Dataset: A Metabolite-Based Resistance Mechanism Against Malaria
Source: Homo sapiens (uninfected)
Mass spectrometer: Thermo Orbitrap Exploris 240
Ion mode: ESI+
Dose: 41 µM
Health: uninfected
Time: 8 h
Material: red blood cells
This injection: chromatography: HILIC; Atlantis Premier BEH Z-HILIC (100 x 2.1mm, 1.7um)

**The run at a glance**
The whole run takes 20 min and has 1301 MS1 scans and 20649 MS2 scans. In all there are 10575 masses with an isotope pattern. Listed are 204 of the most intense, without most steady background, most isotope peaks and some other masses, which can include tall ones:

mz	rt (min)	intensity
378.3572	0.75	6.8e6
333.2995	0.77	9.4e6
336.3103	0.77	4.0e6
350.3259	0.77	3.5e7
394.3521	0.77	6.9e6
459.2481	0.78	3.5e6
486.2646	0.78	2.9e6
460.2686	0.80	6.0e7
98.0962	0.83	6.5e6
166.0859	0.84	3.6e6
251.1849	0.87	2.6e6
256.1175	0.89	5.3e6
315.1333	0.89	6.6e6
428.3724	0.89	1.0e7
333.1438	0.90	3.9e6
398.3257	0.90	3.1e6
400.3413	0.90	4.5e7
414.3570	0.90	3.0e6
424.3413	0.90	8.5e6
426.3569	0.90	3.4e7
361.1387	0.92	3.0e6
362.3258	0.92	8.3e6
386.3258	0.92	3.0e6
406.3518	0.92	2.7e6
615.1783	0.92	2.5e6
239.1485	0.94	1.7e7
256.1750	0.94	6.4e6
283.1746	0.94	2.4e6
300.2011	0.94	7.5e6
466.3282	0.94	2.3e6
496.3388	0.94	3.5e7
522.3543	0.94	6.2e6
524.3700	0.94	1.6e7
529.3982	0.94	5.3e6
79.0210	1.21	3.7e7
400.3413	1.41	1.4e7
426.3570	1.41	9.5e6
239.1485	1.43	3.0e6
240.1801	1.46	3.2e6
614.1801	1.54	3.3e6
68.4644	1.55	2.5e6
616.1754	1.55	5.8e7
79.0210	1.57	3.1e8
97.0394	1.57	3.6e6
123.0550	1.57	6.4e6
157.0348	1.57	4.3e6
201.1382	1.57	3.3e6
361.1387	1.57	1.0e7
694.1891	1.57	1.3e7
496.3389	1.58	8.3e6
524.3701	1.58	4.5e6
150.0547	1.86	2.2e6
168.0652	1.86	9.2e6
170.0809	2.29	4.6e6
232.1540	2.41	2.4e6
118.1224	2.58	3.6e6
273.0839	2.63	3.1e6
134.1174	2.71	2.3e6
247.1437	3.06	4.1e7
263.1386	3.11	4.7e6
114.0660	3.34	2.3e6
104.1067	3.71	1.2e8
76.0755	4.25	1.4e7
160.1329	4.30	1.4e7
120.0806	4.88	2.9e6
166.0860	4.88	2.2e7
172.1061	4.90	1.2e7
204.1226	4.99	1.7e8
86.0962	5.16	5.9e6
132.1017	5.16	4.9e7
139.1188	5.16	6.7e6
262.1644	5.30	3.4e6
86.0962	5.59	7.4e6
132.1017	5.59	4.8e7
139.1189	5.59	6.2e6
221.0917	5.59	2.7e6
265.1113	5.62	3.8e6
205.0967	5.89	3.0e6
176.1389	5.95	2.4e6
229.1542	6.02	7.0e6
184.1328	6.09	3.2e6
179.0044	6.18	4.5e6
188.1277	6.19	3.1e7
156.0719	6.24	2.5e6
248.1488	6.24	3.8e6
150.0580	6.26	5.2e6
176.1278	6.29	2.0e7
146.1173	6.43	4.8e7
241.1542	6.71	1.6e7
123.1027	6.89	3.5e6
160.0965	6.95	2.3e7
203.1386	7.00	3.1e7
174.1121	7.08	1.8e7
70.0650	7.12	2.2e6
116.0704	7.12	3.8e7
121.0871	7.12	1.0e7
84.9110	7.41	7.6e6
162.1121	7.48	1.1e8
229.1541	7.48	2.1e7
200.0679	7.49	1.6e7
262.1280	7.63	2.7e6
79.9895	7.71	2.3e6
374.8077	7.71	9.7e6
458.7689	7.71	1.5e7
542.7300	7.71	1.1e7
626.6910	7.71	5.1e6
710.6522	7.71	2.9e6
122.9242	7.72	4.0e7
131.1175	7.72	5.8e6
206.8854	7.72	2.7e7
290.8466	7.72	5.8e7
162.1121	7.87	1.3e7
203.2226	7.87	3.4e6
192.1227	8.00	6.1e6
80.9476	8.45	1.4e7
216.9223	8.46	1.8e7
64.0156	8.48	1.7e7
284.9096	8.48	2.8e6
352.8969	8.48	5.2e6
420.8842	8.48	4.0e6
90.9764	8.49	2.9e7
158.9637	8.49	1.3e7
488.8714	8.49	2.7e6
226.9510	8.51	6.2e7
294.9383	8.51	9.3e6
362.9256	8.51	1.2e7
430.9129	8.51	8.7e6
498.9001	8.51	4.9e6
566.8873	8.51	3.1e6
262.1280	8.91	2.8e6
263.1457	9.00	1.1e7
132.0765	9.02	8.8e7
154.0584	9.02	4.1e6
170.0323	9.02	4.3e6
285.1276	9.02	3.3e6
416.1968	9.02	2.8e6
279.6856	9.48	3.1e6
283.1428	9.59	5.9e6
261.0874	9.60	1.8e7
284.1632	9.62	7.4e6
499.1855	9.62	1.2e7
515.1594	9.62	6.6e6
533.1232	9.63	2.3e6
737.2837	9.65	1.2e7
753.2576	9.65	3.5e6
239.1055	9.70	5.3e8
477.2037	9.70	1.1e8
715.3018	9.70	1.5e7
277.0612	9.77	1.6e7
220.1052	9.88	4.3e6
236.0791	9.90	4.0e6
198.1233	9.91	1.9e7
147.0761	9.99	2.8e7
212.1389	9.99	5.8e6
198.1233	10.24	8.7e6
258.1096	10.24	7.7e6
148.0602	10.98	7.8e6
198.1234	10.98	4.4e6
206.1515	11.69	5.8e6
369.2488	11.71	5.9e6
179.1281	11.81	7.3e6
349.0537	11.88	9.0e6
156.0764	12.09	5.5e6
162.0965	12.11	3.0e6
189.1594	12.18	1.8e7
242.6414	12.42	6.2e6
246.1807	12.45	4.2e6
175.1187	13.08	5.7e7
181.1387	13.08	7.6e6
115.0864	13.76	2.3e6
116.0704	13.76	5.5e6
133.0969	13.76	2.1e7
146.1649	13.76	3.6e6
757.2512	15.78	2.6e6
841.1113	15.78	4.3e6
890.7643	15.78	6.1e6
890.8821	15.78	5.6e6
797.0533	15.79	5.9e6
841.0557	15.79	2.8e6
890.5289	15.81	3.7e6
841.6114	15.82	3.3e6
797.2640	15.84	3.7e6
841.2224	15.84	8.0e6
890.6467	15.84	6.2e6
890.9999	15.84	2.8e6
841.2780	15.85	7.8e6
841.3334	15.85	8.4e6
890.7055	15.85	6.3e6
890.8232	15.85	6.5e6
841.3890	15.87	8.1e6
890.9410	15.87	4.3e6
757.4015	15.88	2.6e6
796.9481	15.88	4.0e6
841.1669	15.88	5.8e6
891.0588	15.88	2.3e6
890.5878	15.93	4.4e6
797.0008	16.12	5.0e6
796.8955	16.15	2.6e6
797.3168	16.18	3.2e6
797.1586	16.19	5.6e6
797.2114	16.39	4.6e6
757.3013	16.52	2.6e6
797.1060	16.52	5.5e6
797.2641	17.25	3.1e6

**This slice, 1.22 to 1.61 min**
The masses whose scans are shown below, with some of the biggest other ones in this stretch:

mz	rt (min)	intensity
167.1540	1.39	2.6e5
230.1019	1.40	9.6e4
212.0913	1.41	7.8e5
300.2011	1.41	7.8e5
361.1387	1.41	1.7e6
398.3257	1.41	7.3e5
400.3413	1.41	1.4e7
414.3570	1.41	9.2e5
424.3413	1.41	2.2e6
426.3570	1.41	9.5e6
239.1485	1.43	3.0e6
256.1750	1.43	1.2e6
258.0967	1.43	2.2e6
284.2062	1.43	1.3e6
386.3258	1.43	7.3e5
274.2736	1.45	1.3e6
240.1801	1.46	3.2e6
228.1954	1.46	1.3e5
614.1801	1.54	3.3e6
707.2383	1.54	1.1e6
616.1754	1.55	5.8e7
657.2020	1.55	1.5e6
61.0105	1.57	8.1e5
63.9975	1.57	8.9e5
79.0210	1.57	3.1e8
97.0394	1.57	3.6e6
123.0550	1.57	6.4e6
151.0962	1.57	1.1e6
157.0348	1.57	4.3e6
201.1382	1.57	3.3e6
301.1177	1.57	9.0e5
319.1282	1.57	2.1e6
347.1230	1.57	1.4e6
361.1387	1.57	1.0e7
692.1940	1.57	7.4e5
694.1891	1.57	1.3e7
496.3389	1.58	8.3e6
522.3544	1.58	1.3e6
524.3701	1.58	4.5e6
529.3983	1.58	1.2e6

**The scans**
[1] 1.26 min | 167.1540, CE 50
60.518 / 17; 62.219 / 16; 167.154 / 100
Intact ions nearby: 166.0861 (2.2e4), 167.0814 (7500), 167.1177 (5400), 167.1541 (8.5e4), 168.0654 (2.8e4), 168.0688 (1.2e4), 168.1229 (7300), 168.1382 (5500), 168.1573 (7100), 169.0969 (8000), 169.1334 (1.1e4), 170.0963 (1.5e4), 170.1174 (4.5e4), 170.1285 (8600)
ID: Ion formula probably C10H19N2+. This scan alone may not settle the call.

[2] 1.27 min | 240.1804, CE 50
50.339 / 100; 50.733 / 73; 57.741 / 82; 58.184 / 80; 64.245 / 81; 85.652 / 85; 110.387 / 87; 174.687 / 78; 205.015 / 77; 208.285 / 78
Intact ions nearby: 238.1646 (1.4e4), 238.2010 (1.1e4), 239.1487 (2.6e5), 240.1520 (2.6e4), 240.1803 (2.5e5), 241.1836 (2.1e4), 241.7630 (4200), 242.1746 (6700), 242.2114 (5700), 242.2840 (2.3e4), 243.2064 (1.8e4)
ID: Ion formula C10H26NO5+; adduct and structure open. This scan alone may not settle the call. Some main peaks are unassigned, so the spectrum may be mixed.

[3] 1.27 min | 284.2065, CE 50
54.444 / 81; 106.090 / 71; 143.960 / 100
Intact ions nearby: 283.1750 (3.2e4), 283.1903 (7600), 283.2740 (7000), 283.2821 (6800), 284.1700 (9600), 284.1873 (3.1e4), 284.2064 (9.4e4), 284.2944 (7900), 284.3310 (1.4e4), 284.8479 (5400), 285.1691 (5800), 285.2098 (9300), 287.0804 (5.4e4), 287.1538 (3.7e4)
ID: Ion formula probably C12H30NO6+. This scan alone may not settle the call. Some main peaks are unassigned, so the spectrum may be mixed.

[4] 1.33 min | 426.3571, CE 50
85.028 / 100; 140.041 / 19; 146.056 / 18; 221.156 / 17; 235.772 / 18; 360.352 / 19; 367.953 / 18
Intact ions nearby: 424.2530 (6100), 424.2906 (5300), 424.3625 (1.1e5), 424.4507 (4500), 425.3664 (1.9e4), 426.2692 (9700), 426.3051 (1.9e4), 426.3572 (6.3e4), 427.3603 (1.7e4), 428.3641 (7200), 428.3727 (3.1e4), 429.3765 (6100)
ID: Ion formula probably C25H48NO4+. Some main peaks are unassigned, so the spectrum may be mixed.

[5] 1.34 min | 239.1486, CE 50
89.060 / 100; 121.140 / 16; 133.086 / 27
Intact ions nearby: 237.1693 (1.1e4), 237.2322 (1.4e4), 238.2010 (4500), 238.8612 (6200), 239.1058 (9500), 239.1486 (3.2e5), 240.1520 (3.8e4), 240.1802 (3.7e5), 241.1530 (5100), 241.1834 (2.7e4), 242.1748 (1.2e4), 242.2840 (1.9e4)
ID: C10H23O6+; most likely C10H22O6 as [M+H]+. No structure assigned.
Chance of each structure for C10H22O6 [M+H]+:
- 0.46 pentaethylene glycol, OCCOCCOCCOCCOCCO
- 0.54 not listed
Assigned peaks:
- 133.086: C6H13O3+
- 89.060: C4H9O2+

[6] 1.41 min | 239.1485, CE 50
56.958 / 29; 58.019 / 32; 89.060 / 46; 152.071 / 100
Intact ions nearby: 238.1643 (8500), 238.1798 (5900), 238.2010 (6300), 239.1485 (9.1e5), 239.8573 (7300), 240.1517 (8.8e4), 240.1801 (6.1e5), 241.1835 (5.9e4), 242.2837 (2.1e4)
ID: Ion formula probably C10H23O6+. May be an in-source fragment. Some main peaks are unassigned, so the spectrum may be mixed.

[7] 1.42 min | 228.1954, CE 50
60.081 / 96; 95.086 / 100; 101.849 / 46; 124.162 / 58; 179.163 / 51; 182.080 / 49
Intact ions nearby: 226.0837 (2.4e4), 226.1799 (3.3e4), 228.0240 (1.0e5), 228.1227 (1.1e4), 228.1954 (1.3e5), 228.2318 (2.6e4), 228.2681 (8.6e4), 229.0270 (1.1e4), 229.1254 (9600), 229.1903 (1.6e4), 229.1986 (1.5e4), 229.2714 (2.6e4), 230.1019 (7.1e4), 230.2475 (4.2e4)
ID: Ion formula C13H26NO2+; adduct and structure open. The spectrum may be mixed.

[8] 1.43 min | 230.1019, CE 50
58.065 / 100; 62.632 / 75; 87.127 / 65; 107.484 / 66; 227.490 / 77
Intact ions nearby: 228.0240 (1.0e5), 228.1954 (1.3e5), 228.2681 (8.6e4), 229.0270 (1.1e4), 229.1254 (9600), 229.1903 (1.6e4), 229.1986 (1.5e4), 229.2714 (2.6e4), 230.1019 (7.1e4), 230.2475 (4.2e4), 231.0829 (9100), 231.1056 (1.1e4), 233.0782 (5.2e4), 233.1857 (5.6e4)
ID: Ion formula C10H16NO5+; adduct and structure open. This ion alone may not settle the call. Some main peaks are unassigned, so the spectrum may be mixed.

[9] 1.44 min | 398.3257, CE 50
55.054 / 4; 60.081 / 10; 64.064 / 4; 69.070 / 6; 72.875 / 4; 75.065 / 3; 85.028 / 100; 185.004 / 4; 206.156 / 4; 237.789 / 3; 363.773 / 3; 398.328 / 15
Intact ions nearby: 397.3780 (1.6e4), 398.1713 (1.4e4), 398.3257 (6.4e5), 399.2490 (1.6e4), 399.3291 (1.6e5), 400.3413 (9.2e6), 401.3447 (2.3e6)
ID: Ion formula C23H44NO4+; adduct and structure open. Class: Fatty Acyls.
Assigned peaks:
- 398.328: C23H44NO4+ (precursor)
- 85.028: C4H5O2+
- 69.070: C5H9+
- 60.081: C3H10N+

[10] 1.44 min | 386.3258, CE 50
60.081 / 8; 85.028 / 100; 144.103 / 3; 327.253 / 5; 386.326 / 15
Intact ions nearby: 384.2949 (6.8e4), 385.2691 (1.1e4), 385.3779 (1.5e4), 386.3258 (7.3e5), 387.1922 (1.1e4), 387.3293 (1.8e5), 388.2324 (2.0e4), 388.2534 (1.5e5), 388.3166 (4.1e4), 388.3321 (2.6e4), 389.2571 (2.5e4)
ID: Ion formula C22H44NO4+; adduct and structure open. Class: Fatty Acyls.
Assigned peaks:
- 386.326: C22H44NO4+ (precursor)
- 327.253: C19H35O4+ loss of C3H9N
- 85.028: C4H5O2+
- 60.081: C3H10N+

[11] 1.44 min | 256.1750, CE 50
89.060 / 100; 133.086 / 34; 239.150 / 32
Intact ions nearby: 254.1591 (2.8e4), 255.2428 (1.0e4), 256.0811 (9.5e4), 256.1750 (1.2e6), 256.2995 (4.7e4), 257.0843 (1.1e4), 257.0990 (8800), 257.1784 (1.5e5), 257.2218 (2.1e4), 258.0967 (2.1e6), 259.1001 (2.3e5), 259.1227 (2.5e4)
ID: Appears at about the same time as scan 5, and the two masses fit one molecule, C10H22O6, as [M+H]+ there and [M+NH4]+ here. C10H22O6, seen as [M+NH4]+; assigned to pentaethylene glycol, OCCOCCOCCOCCOCCO. Class: Organooxygen compounds.
Chance of each structure for C10H22O6 [M+NH4]+:
- 0.91 pentaethylene glycol, OCCOCCOCCOCCOCCO
- 0.09 not listed
Assigned peaks:
- 133.086: C6H13O3+
- 89.060: C4H9O2+

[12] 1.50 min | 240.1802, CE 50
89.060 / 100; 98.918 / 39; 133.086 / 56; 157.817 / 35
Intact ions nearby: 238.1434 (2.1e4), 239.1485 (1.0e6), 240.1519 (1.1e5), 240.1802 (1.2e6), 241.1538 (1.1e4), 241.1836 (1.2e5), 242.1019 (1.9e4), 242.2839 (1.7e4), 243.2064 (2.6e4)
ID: Ion formula C10H26NO5+; adduct and structure open. This scan alone may not settle the call. Some main peaks are unassigned, so the spectrum may be mixed.

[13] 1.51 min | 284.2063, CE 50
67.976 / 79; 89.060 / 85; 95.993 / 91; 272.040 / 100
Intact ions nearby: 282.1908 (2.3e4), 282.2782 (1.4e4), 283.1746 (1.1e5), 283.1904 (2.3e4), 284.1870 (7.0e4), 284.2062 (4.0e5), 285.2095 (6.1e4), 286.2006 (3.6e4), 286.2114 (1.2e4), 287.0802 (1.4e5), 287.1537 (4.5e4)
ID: Ion formula C12H30NO6+; adduct and structure open. This scan alone may not settle the call. Some main peaks are unassigned, so the spectrum may be mixed.

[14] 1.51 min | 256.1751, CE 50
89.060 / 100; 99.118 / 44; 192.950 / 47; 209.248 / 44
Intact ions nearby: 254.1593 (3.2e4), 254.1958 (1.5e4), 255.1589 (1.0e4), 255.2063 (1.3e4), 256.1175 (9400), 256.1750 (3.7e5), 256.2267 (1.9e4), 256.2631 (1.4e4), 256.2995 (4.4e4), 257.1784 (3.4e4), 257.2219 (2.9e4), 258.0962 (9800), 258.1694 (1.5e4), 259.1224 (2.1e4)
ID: Comes out with scan 5, and the two masses fit one molecule, C10H22O6, as [M+H]+ there and [M+NH4]+ here. [M+NH4]+ of C10H22O6; best candidate, uncertain: pentaethylene glycol, OCCOCCOCCOCCOCCO. This ion alone may not settle the call.
Assigned peaks:
- 99.118: C7H15+
- 89.060: C4H9O2+

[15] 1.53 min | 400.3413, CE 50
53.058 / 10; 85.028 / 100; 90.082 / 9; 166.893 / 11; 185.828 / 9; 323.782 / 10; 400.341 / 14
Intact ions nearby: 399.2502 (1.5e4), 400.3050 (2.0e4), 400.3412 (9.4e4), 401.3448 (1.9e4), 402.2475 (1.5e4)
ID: Ion formula probably C23H46NO4+. Class: Fatty Acyls.
Assigned peaks:
- 400.341: C23H46NO4+ (precursor)
- 85.028: C4H5O2+

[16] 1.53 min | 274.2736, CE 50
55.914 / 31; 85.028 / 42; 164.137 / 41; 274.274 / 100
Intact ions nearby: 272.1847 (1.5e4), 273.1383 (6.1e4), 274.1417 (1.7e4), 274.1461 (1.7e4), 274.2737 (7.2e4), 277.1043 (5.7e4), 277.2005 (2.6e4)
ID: Ion formula probably C16H36NO2+.

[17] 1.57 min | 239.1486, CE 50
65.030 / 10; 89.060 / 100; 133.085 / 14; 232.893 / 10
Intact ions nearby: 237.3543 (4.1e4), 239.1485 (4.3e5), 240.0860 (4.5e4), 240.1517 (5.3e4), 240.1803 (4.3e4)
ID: Elutes with scan 11, and together they fit one molecule, C10H22O6, as [M+NH4]+ there and [M+H]+ here. [M+H]+ of C10H22O6; best candidate, uncertain: pentaethylene glycol, OCCOCCOCCOCCOCCO. Class: Organooxygen compounds.
Chance of each structure for C10H22O6 [M+H]+:
- 0.63 pentaethylene glycol, OCCOCCOCCOCCOCCO
- 0.37 not listed
Assigned peaks:
- 133.085: C6H13O3+
- 89.060: C4H9O2+

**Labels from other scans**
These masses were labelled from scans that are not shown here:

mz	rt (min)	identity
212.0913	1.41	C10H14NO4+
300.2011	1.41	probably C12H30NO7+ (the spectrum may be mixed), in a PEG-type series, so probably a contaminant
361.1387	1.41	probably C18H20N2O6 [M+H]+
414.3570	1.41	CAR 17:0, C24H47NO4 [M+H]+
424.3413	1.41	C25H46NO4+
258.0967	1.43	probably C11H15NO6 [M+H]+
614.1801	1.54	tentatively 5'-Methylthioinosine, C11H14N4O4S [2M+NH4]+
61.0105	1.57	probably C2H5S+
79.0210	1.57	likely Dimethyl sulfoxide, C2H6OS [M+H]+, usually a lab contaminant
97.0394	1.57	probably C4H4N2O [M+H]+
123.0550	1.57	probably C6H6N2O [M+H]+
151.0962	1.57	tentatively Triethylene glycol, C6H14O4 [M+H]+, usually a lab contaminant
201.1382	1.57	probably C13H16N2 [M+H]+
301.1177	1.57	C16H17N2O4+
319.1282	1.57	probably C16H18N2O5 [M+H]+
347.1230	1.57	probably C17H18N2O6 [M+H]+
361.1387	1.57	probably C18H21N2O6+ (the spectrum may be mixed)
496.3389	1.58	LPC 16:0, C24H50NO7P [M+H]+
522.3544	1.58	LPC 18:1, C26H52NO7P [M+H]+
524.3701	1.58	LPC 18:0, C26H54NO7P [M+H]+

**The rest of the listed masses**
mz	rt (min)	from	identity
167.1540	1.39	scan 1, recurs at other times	tentatively C10H19N2+ (perhaps background, or a peak's tail)
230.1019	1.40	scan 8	probably C10H16NO5+ (the spectrum may be mixed)
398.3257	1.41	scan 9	C23H44NO4+
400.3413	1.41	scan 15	tentatively C23H46NO4+
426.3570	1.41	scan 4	tentatively C25H48NO4+ (the spectrum may be mixed)
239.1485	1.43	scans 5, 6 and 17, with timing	probably [M+H]+ of the molecule that gives 256.1750 (pentaethylene glycol), usually a lab contaminant
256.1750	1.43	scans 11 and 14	pentaethylene glycol, C10H22O6 [M+NH4]+, usually a lab contaminant
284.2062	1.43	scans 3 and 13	tentatively C12H30NO6+ (the spectrum may be mixed)
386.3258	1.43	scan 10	C22H44NO4+
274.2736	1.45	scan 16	tentatively C16H36NO2+
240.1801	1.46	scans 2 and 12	probably C10H26NO5+ (the spectrum may be mixed)
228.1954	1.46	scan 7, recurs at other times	probably C13H26NO2+ (the spectrum may be mixed) (perhaps background, or a peak's tail)
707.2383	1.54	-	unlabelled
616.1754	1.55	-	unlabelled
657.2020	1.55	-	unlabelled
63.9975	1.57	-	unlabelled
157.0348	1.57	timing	probably [2M+H]+ of the molecule that gives 79.0210 (likely Dimethyl sulfoxide), usually a lab contaminant
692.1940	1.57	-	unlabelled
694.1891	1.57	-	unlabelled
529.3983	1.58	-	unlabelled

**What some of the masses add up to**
- At 1.43 min, 2 masses probably come from one molecule, pentaethylene glycol (C10H22O6), usually a lab contaminant: 256.1750 [M+NH4]+ and 239.1485 [M+H]+.
- At 1.57 min, 2 masses probably come from one molecule, likely Dimethyl sulfoxide (C2H6OS), usually a lab contaminant: 79.0210 [M+H]+ and 157.0348 [2M+H]+.